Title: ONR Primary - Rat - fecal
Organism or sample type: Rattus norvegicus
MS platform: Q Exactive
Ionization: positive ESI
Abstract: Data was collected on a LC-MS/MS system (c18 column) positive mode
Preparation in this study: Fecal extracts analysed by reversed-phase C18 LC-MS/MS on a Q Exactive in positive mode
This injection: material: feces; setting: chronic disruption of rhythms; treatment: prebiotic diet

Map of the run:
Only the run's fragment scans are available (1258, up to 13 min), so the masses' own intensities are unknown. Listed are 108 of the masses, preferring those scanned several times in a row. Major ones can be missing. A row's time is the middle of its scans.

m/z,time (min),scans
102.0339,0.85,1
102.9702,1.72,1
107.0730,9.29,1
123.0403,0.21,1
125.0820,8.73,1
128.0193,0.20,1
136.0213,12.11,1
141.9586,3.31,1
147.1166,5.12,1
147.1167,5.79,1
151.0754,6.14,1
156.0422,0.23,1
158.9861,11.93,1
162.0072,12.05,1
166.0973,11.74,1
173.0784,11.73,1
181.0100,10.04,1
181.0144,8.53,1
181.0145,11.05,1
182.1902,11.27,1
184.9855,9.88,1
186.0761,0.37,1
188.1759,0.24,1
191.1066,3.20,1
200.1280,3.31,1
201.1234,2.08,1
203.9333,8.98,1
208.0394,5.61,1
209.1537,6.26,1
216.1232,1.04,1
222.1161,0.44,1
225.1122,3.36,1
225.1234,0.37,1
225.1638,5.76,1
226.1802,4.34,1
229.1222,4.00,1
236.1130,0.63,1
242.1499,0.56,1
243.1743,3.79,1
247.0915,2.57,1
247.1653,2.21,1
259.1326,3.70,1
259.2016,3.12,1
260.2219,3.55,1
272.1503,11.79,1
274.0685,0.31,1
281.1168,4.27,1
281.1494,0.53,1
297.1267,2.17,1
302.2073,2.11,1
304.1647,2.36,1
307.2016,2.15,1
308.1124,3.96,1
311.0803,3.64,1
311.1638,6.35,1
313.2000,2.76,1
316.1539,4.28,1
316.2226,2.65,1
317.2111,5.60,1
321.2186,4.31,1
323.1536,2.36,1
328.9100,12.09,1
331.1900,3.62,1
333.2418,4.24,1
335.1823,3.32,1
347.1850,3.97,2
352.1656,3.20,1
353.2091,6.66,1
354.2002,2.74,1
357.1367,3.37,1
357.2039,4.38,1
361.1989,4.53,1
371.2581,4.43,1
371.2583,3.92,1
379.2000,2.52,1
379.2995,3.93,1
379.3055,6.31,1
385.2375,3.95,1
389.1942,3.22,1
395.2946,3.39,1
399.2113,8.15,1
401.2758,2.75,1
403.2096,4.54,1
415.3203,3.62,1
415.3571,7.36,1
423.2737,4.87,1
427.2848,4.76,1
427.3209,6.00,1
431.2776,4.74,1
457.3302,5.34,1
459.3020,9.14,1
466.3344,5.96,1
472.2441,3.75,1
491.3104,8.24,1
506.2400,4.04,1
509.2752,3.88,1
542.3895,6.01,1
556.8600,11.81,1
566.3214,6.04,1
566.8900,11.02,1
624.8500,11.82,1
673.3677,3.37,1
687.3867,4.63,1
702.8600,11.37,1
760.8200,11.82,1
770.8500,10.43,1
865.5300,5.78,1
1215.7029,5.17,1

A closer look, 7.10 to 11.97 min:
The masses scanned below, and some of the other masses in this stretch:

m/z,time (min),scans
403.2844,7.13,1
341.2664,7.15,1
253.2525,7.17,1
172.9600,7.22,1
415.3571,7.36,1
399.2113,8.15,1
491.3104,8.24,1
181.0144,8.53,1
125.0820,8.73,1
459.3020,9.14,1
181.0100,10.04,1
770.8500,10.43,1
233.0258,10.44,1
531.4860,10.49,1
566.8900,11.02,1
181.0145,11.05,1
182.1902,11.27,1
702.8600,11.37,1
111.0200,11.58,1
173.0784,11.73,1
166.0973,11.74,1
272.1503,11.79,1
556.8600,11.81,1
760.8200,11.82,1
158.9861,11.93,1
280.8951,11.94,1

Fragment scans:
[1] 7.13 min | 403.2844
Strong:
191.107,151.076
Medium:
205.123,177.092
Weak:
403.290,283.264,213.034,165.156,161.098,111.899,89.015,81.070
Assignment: Composition C25H39O4+; not identified further. Estimated probability 1.00.
Annotated peaks:
81.070 = C6H9+
151.076 = C9H11O2+
177.092 = C11H13O2+
191.107 = C12H15O2+
205.123 = C13H17O2+
283.264 = C18H35O2+
403.290 = C25H39O4+ precursor

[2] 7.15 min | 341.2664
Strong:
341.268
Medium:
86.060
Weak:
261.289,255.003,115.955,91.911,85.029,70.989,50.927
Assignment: Composition C18H38NaO4+; not identified further. This ion alone may not settle the call.

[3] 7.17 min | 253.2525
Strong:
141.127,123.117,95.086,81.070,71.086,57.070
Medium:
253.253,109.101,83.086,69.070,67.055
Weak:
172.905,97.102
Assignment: Composition C17H33O+; not identified further. Estimated probability 1.00. Class: Fatty Acyls.
Annotated peaks:
57.070 = C4H9+
67.055 = C5H7+
69.070 = C5H9+
71.086 = C5H11+
81.070 = C6H9+
83.086 = C6H11+
95.086 = C7H11+
97.102 = C7H13+
109.101 = C8H13+
123.117 = C9H15+
141.127 = C9H17O+
253.253 = C17H33O+ precursor

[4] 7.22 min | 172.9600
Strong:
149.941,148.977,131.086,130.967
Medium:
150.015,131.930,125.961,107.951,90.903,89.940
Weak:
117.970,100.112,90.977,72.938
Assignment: Likely inorganic or metal-containing ion. Estimated probability 0.80.

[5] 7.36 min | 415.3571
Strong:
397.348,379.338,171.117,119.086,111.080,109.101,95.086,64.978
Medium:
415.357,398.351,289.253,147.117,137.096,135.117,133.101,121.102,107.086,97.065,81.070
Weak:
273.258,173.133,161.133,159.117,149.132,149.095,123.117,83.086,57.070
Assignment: Likely formula C28H46O2 ([M+H]+, ion C28H47O2+). Estimated probability 0.87. Class: Steroids and steroid derivatives.
Annotated peaks:
57.070 = C4H9+
81.070 = C6H9+
83.086 = C6H11+
95.086 = C7H11+
97.065 = C6H9O+
107.086 = C8H11+
109.101 = C8H13+
111.080 = C7H11O+
119.086 = C9H11+
121.102 = C9H13+
123.117 = C9H15+
133.101 = C10H13+
135.117 = C10H15+
137.096 = C9H13O+
147.117 = C11H15+
149.095 = C10H13O+
149.132 = C11H17+
159.117 = C12H15+
161.133 = C12H17+
171.117 = C13H15+
173.133 = C13H17+
273.258 = C20H33+
289.253 = C20H33O+
379.338 = C28H43+ loss of 2 H2O
397.348 = C28H45O+ loss of H2O
415.357 = C28H47O2+ precursor

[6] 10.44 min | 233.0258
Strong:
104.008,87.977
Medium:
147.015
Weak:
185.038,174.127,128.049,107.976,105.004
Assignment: Not annotated.

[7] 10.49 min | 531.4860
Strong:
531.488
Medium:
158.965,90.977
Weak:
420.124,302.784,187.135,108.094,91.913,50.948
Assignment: Composition C32H64N2NaO2+; not identified further. This ion alone may not settle the call.

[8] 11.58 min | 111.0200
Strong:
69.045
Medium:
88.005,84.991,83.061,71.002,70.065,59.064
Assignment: Not annotated.

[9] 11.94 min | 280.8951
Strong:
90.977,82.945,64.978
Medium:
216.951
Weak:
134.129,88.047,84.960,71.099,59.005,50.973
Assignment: Likely inorganic or metal-containing ion. Estimated probability 0.80.

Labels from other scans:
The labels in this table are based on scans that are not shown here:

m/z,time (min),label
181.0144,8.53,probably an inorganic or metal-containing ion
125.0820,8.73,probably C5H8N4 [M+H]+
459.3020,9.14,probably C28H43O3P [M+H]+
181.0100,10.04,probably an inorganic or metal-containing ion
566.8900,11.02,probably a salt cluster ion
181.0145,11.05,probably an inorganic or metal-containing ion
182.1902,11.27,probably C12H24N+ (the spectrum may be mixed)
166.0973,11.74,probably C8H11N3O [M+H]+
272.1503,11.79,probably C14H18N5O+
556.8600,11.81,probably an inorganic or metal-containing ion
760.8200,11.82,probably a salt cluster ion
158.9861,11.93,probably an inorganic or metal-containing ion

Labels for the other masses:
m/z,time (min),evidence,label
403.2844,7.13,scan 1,C25H39O4+
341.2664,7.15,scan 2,probably C18H38NaO4+
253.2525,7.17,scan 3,C17H33O+
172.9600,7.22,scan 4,probably an inorganic or metal-containing ion
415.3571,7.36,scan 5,probably C28H46O2 [M+H]+
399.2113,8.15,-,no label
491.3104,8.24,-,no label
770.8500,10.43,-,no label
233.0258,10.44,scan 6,no label
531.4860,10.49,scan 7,probably C32H64N2NaO2+
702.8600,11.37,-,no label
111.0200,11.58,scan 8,no label
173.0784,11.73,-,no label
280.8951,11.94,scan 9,probably an inorganic or metal-containing ion